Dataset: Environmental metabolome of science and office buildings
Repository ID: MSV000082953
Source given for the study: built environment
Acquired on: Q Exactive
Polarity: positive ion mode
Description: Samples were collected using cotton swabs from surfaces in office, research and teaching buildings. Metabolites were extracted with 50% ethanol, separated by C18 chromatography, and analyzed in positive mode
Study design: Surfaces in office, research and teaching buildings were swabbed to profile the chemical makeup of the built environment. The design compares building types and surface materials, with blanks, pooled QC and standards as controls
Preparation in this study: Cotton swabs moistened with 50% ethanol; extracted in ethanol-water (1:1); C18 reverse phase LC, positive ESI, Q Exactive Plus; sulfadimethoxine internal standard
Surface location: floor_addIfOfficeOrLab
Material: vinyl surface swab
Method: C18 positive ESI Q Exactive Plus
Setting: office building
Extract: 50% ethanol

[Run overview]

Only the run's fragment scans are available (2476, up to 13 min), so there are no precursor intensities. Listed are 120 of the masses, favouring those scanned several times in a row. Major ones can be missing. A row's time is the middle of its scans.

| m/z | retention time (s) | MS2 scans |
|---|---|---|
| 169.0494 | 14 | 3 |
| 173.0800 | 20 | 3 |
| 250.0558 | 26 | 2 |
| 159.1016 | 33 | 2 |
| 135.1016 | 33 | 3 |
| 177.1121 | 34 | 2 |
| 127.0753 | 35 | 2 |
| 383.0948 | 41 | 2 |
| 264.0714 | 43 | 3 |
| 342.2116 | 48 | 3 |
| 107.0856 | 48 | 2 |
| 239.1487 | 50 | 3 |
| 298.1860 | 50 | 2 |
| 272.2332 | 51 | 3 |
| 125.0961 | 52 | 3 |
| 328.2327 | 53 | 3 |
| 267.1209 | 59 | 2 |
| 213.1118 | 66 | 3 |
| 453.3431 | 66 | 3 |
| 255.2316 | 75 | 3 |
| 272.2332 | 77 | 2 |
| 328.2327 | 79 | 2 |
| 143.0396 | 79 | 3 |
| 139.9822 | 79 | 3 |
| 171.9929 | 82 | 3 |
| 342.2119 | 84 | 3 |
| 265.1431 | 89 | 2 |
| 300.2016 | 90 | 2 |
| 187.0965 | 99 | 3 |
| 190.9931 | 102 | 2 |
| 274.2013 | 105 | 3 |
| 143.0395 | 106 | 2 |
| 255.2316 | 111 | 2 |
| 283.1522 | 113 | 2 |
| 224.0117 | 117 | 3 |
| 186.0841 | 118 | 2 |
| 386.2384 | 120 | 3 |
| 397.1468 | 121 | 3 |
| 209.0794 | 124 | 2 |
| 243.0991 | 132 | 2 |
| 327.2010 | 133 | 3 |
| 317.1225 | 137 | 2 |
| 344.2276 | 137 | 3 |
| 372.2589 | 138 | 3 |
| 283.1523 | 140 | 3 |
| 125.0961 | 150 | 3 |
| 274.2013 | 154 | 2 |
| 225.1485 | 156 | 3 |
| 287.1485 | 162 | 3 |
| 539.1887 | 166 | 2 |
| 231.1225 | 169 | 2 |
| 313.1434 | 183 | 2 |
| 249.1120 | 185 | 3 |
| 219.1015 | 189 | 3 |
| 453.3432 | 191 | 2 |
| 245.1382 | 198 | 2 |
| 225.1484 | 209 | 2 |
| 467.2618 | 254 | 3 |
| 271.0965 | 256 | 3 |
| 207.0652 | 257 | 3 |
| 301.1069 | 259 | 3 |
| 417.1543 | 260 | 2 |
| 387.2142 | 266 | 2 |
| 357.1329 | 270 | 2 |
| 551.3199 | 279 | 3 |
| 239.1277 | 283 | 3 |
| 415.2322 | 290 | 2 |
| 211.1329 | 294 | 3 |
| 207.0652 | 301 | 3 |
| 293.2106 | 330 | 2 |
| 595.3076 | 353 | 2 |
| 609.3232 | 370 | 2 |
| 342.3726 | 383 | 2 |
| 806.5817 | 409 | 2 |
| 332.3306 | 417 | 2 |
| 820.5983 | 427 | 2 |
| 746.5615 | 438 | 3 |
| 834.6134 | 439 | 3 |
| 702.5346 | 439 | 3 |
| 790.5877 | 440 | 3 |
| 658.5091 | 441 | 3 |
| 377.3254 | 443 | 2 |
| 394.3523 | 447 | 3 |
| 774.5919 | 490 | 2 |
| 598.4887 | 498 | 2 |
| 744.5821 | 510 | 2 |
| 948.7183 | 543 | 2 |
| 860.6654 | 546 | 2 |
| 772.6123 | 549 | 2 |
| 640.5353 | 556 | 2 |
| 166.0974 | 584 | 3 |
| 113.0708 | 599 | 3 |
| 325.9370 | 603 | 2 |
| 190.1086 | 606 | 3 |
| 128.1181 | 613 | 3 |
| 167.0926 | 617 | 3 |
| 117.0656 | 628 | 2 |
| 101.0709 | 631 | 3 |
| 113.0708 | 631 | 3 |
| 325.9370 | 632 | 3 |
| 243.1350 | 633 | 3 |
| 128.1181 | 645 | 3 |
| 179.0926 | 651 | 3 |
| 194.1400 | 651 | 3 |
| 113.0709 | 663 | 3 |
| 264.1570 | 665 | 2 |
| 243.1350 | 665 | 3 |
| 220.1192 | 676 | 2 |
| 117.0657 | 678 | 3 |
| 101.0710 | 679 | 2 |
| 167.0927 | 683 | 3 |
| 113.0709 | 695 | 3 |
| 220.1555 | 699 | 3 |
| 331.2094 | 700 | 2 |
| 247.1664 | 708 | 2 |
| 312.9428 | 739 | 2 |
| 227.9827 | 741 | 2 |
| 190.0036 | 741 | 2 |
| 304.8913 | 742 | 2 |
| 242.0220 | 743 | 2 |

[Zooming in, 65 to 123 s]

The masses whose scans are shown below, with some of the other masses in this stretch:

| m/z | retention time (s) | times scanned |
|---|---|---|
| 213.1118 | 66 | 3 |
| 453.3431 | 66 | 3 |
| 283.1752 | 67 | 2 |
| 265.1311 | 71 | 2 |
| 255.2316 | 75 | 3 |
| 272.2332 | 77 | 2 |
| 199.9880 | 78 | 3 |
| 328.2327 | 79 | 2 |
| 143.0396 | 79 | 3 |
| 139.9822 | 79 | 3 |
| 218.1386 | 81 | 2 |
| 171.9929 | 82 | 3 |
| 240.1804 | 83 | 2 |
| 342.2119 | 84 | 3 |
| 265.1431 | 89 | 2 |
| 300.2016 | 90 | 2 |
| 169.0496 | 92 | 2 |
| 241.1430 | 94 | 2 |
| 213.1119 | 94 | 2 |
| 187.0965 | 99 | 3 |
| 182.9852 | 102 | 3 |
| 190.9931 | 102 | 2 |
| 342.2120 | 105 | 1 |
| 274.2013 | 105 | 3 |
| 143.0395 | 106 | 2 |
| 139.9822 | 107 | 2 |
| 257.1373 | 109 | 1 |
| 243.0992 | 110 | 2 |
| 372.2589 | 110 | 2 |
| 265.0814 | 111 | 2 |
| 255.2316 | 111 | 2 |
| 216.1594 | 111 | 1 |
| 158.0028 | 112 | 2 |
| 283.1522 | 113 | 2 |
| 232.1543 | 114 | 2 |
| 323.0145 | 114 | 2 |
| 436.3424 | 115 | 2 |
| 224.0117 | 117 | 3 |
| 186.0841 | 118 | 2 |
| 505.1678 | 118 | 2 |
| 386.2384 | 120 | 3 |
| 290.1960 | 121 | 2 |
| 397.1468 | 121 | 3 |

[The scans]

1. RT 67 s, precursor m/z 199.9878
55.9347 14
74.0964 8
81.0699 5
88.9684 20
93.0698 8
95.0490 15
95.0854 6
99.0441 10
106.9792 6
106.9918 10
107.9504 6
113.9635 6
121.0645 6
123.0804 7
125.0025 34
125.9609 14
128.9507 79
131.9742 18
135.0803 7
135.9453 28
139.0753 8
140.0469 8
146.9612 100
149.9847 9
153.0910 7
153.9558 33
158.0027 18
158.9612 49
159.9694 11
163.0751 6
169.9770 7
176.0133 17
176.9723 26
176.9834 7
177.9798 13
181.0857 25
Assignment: Reads as iron adduct ion (FeC5H8N2O3+). (p = 0.95)

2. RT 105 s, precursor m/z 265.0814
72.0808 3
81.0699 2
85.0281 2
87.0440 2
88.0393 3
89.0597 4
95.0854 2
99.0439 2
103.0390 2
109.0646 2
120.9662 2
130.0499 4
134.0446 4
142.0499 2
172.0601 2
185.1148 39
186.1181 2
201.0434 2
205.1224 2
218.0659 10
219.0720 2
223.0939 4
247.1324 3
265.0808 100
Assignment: [M+Na]+ of C8H19O6P; best candidate, uncertain: 2-(2-butoxyethoxy)ethyl dihydrogen phosphate, CCCCOCCOCCOP(=O)(O)O. Another ion of the same compound would help confirm this. (p = 0.53).
Fragment ions: 81.0699 C6H9+ | 85.0281 C4H5O2+ | 87.0440 C4H7O2+ | 89.0597 C4H9O2+ | 95.0854 C7H11+ | 99.0439 C5H7O2+ | 103.0390 C4H7O3+ | 109.0646 C7H9O+ | 185.1148 C8H18NaO3+ (HPO3 lost) | 265.0808 C8H19NaO6P+ precursor

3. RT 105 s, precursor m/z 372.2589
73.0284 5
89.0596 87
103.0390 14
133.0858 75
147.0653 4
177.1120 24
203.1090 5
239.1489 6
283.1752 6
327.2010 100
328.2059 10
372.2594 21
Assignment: Likely formula C16H34O8 ([M+NH4]+, ion C16H38NO8+). (p = 0.87). Likely class: Organooxygen compounds.
Fragment ions: 73.0284 C3H5O2+ | 89.0596 C4H9O2+ | 103.0390 C4H7O3+ | 133.0858 C6H13O3+ | 147.0653 C6H11O4+ | 177.1120 C8H17O4+ | 239.1489 C10H23O6+ | 283.1752 C12H27O7+ (C4H11NO lost) | 327.2010 C14H31O8+ (C2H7N lost) | 372.2594 C16H38NO8+ precursor

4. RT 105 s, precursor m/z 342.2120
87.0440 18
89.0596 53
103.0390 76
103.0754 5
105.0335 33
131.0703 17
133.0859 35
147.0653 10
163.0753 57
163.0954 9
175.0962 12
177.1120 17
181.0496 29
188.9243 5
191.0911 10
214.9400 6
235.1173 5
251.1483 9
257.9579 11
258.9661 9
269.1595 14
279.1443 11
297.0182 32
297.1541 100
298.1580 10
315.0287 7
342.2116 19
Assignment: Likely formula C14H28O8 ([M+NH4]+, ion C14H32NO8+). (p = 0.87).
Fragment ions: 87.0440 C4H7O2+ | 89.0596 C4H9O2+ | 103.0390 C4H7O3+ | 103.0754 C5H11O2+ | 105.0335 C7H5O+ | 131.0703 C6H11O3+ | 133.0859 C6H13O3+ | 147.0653 C6H11O4+ | 163.0753 C10H11O2+ | 175.0962 C8H15O4+ | 177.1120 C8H17O4+ | 181.0496 C9H9O4+ | 251.1483 C11H23O6+ (C3H9NO2 lost) | 269.1595 C11H25O7+ (C3H7NO lost) | 279.1443 C12H23O7+ | 297.1541 C12H25O8+ (C2H7N lost) | 342.2116 C14H32NO8+ precursor
Chance of each structure for C14H28O8 [M+NH4]+: CCOC(=O)COCCOCCOCCOCCOCCO, p=0.12 | not listed, p=0.88

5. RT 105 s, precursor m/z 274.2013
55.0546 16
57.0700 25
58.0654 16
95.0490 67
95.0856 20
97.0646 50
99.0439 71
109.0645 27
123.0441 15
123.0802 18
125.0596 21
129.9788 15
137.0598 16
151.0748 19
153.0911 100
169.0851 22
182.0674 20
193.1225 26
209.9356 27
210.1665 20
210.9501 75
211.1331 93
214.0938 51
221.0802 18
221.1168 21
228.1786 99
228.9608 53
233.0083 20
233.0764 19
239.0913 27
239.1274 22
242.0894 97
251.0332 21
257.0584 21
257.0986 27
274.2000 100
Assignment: Likely formula C14H24O4 ([M+NH4]+, ion C14H28NO4+).

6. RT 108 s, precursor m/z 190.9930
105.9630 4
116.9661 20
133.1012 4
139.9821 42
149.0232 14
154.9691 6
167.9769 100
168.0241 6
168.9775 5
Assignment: Likely inorganic or metal-containing ion. (p = 0.80)

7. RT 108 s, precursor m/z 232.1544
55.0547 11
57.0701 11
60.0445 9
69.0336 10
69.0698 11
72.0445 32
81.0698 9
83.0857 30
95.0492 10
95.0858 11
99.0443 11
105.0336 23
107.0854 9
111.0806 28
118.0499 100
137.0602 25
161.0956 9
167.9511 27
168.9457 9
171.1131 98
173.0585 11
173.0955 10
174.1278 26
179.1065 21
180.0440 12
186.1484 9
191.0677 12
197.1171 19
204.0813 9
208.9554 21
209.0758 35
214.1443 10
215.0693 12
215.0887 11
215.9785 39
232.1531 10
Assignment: Best ion formula, uncertain: C11H22NO4+. (p = 0.74).
Fragment ions: 55.0547 C4H7+ | 57.0701 C4H9+ | 60.0445 C2H6NO+ | 69.0336 C4H5O+ | 69.0698 C5H9+ | 72.0445 C3H6NO+ | 81.0698 C6H9+ | 83.0857 C6H11+ | 95.0492 C6H7O+ | 95.0858 C7H11+ | 99.0443 C5H7O2+ | 105.0336 C7H5O+ | 107.0854 C8H11+ | 111.0806 C7H11O+ | 118.0499 C4H8NO3+ | 137.0602 C8H9O2+ | 161.0956 C11H13O+ | 179.1065 C11H15O2+ (2 H2O + NH3 lost) | 186.1484 C10H20NO2+ (CH2O2 lost) | 197.1171 C11H17O3+ (H2O + NH3 lost) | 214.1443 C11H20NO3+ (H2O lost) | 232.1531 C11H22NO4+ precursor

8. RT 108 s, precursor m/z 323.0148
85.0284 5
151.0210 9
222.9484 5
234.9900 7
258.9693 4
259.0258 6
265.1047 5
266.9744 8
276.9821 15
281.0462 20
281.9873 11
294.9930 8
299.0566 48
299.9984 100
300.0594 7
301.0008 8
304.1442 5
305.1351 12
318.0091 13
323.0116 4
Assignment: Reads as iron adduct ion (FeC12H15N2O3S+). (p = 0.56)

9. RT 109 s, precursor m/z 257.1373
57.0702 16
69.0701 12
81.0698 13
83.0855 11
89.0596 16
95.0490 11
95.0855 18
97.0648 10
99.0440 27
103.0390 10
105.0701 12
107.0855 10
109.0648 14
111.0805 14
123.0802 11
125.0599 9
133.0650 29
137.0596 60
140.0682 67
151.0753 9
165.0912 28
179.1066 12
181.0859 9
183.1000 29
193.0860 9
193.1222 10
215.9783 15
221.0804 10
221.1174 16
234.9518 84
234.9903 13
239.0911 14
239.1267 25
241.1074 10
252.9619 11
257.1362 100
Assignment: Mass differences fit H2O to 239.1267, CH2O2 + H2O to 193.1222, C6H10O4 to 111.0805, C6H10O5 to 95.0855. Small ions: 165.0912 C10H13O2+, 151.0753 C9H11O2+, 137.0596 C8H9O2+, 125.0599 C7H9O2+, 123.0802 C8H11O+, 111.0805 C7H11O+, 109.0648 C7H9O+, 107.0855 C8H11+, 105.0701 C8H9+, 103.0390 C4H7O3+, 99.0440 C5H7O2+, 97.0648 C6H9O+, 95.0855 C7H11+, 95.0490 C6H7O+, 89.0596 C4H9O2+, 83.0855 C6H11+, 81.0698 C6H9+, 69.0701 C5H9+, 57.0702 C4H9+. Possible markers: 89.0596 (polyethylene glycol unit).

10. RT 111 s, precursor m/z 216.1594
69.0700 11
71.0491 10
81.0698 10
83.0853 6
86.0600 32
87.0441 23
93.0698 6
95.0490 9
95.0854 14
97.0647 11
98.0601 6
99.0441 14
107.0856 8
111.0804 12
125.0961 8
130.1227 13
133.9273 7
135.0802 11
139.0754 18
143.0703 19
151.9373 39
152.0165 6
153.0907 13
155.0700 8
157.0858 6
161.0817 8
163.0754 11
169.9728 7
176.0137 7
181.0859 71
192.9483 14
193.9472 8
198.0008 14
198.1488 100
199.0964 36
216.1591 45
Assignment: Likely formula C11H21NO3 ([M+H]+, ion C11H22NO3+). (p = 0.87).
Fragment ions: 69.0700 C5H9+ | 71.0491 C4H7O+ | 81.0698 C6H9+ | 83.0853 C6H11+ | 86.0600 C4H8NO+ | 87.0441 C4H7O2+ | 93.0698 C7H9+ | 95.0490 C6H7O+ | 95.0854 C7H11+ | 97.0647 C6H9O+ | 98.0601 C5H8NO+ | 99.0441 C5H7O2+ | 107.0856 C8H11+ | 111.0804 C7H11O+ | 125.0961 C8H13O+ (C3H9NO2 lost) | 130.1227 C7H16NO+ (C4H6O2 lost) | 135.0802 C9H11O+ | 139.0754 C8H11O2+ | 143.0703 C7H11O3+ (C4H11N lost) | 153.0907 C9H13O2+ | 157.0858 C8H13O3+ (C3H9N lost) | 198.1488 C11H20NO2+ (H2O lost) | 216.1591 C11H22NO3+ precursor

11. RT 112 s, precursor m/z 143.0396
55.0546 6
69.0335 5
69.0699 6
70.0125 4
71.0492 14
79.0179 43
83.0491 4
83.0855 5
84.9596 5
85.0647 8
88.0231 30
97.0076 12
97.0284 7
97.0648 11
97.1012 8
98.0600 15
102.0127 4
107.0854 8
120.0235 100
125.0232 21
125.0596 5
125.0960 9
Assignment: Small ions: 98.0600 C5H8NO+, 97.0648 C6H9O+, 71.0492 C4H7O+, 69.0699 C5H9+.

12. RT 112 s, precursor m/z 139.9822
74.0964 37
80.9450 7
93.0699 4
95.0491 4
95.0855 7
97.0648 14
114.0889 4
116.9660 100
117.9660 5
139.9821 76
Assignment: No confident match or formula.

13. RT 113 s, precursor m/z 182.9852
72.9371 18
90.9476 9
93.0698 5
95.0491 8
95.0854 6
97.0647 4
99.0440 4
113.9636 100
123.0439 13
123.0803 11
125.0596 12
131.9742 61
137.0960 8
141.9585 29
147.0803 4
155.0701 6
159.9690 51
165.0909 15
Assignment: Reads as iron adduct ion (FeC5H7N2O2+). This scan alone may not settle the call. (p = 0.92)

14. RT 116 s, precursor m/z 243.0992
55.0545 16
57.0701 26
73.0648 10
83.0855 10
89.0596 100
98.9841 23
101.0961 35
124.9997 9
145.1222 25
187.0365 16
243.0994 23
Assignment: Elutes with scan 2, and the two masses fit one molecule, C8H19O6P, as [M+Na]+ there and [M+H]+ here. [M+H]+ of C8H19O6P; best candidate, uncertain: 2-(2-butoxyethoxy)ethyl dihydrogen phosphate, CCCCOCCOCCOP(=O)(O)O. (p = 0.67).
Fragment ions: 55.0545 C4H7+ | 57.0701 C4H9+ | 73.0648 C4H9O+ | 83.0855 C6H11+ | 89.0596 C4H9O2+ | 98.9841 H4O4P+ | 101.0961 C6H13O+ | 124.9997 C2H6O4P+ | 145.1222 C8H17O2+ (H3PO4 lost) | 187.0365 C4H12O6P+ (C4H8 lost) | 243.0994 C8H20O6P+ precursor
Chance of each structure for C8H19O6P [M+H]+: 2-(2-butoxyethoxy)ethyl dihydrogen phosphate, CCCCOCCOCCOP(=O)(O)O, p=0.67 | not listed, p=0.33

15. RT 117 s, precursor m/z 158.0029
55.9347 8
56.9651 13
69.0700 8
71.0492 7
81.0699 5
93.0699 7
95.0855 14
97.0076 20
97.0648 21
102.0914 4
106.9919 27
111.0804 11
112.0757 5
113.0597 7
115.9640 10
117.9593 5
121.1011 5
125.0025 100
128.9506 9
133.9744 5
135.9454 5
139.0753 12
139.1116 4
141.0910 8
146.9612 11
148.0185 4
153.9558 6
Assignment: Unknown.

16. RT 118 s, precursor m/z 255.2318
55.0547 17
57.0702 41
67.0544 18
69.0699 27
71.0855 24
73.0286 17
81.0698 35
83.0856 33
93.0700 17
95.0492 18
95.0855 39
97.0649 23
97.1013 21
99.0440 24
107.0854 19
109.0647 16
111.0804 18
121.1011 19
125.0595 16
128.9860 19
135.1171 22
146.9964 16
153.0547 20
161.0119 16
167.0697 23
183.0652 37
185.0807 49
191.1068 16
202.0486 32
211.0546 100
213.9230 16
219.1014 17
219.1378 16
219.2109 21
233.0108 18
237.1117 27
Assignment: The ion is C16H31O2+. (p = 1.00).
Fragment ions: 55.0547 C4H7+ | 57.0702 C4H9+ | 67.0544 C5H7+ | 69.0699 C5H9+ | 71.0855 C5H11+ | 73.0286 C3H5O2+ | 81.0698 C6H9+ | 83.0856 C6H11+ | 93.0700 C7H9+ | 95.0492 C6H7O+ | 95.0855 C7H11+ | 97.0649 C6H9O+ | 97.1013 C7H13+ | 99.0440 C5H7O2+ | 107.0854 C8H11+ | 109.0647 C7H9O+ | 111.0804 C7H11O+ | 121.1011 C9H13+ | 135.1171 C10H15+ | 219.2109 C16H27+ (2 H2O lost)

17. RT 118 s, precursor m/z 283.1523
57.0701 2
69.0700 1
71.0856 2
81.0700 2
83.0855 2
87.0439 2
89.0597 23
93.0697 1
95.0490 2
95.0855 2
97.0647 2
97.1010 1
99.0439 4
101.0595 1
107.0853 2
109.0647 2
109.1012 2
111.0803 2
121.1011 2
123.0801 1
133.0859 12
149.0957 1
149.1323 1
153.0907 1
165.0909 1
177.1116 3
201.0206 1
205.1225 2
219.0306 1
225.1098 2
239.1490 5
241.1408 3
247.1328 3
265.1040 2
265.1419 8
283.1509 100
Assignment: Mass differences fit H2O to 265.1419, C2H2O to 241.1408. Small ions: 165.0909 C10H13O2+, 149.1323 C11H17+, 149.0957 C10H13O+, 133.0859 C6H13O3+, 123.0801 C8H11O+, 121.1011 C9H13+, 111.0803 C7H11O+, 109.1012 C8H13+, 109.0647 C7H9O+, 107.0853 C8H11+, 101.0595 C5H9O2+, 99.0439 C5H7O2+, 97.1010 C7H13+, 97.0647 C6H9O+, 95.0855 C7H11+, 95.0490 C6H7O+, 93.0697 C7H9+, 89.0597 C4H9O2+, 87.0439 C4H7O2+, 83.0855 C6H11+, 81.0700 C6H9+, 71.0856 C5H11+, 69.0700 C5H9+, 57.0701 C4H9+. Possible markers: 133.0859 (polyethylene glycol unit), 89.0597 (polyethylene glycol unit).

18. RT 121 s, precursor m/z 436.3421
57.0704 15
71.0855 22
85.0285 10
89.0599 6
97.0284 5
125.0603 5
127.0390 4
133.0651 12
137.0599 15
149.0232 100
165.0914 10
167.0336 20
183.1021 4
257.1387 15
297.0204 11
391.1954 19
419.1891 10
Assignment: Likely Diisononyl phthalate, CC(C)CCCCCCOC(=O)c1ccccc1C(=O)OCCCCCCC(C)C or a close isomer (C26H42O4, [M+NH4]+). (p = 0.80). Likely class: Benzene and substituted derivatives.
Fragment ions: 57.0704 C4H9+ | 71.0855 C5H11+ | 85.0285 C4H5O2+ | 97.0284 C5H5O2+ | 125.0603 C7H9O2+ | 127.0390 C6H7O3+ | 133.0651 C9H9O+ | 137.0599 C8H9O2+ | 149.0232 C8H5O3+ | 165.0914 C10H13O2+ | 167.0336 C8H7O4+ | 183.1021 C10H15O3+
Chance of each structure for C26H42O4 [M+NH4]+: Diisononyl phthalate, CC(C)CCCCCCOC(=O)c1ccccc1C(=O)OCCCCCCC(C)C, p=0.16 | CCCCC(CC)COC(=O)c1ccc(C(=O)OCCCCCCCC(C)C)cc1, p=0.03 | not listed, p=0.81

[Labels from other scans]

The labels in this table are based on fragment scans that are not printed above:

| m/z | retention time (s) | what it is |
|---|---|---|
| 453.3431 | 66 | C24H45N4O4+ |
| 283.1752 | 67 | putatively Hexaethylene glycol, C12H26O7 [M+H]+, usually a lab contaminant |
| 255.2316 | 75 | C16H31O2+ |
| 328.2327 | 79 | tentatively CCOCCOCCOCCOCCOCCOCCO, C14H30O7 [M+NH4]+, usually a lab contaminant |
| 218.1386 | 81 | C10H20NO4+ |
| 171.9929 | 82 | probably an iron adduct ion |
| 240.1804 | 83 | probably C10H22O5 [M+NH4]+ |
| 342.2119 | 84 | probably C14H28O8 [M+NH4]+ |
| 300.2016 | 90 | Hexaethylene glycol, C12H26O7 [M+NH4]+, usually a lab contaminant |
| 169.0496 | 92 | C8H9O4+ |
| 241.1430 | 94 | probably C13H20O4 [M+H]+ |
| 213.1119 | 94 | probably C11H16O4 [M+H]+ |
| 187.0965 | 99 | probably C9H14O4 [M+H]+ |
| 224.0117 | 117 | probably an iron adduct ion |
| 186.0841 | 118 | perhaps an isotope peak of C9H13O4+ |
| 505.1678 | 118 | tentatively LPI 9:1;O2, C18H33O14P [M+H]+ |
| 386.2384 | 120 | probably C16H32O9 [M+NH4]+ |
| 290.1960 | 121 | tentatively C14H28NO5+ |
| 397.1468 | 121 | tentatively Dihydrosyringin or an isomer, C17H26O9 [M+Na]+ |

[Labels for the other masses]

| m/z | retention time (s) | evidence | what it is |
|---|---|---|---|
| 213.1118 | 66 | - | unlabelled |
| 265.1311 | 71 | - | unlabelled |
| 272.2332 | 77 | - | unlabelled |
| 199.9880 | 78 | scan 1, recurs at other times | probably an iron adduct ion (perhaps background, or a peak's tail) |
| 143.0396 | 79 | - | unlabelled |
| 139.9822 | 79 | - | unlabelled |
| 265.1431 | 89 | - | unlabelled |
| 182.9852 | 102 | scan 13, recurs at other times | probably an iron adduct ion (perhaps background, or a peak's tail) |
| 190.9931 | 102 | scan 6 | probably an inorganic or metal-containing ion |
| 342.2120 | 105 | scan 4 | probably C14H28O8 [M+NH4]+ |
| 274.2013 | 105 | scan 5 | probably C14H24O4 [M+NH4]+ |
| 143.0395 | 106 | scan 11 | unlabelled |
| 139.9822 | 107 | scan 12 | unlabelled |
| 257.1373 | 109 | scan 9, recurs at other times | unlabelled (perhaps background, or a peak's tail) |
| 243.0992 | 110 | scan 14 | tentatively 2-(2-butoxyethoxy)ethyl dihydrogen phosphate, C8H19O6P [M+H]+, usually a lab contaminant |
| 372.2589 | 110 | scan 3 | probably C16H34O8 [M+NH4]+ |
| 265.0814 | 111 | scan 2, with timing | probably [M+Na]+ of the molecule that gives 243.0992 (tentatively 2-(2-butoxyethoxy)ethyl dihydrogen phosphate), usually a lab contaminant |
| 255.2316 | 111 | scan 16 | C16H31O2+ |
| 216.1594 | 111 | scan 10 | probably C11H21NO3 [M+H]+ |
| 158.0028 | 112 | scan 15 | unlabelled |
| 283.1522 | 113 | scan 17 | unlabelled |
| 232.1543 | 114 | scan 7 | tentatively C11H22NO4+ |
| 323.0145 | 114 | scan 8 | probably an iron adduct ion |
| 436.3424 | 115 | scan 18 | likely Diisononyl phthalate or an isomer, C26H42O4 [M+NH4]+, usually a lab contaminant |

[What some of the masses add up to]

- At 110 s, 2 masses probably come from one molecule, tentatively 2-(2-butoxyethoxy)ethyl dihydrogen phosphate (C8H19O6P), usually a lab contaminant: 243.0992 [M+H]+ and 265.0814 [M+Na]+.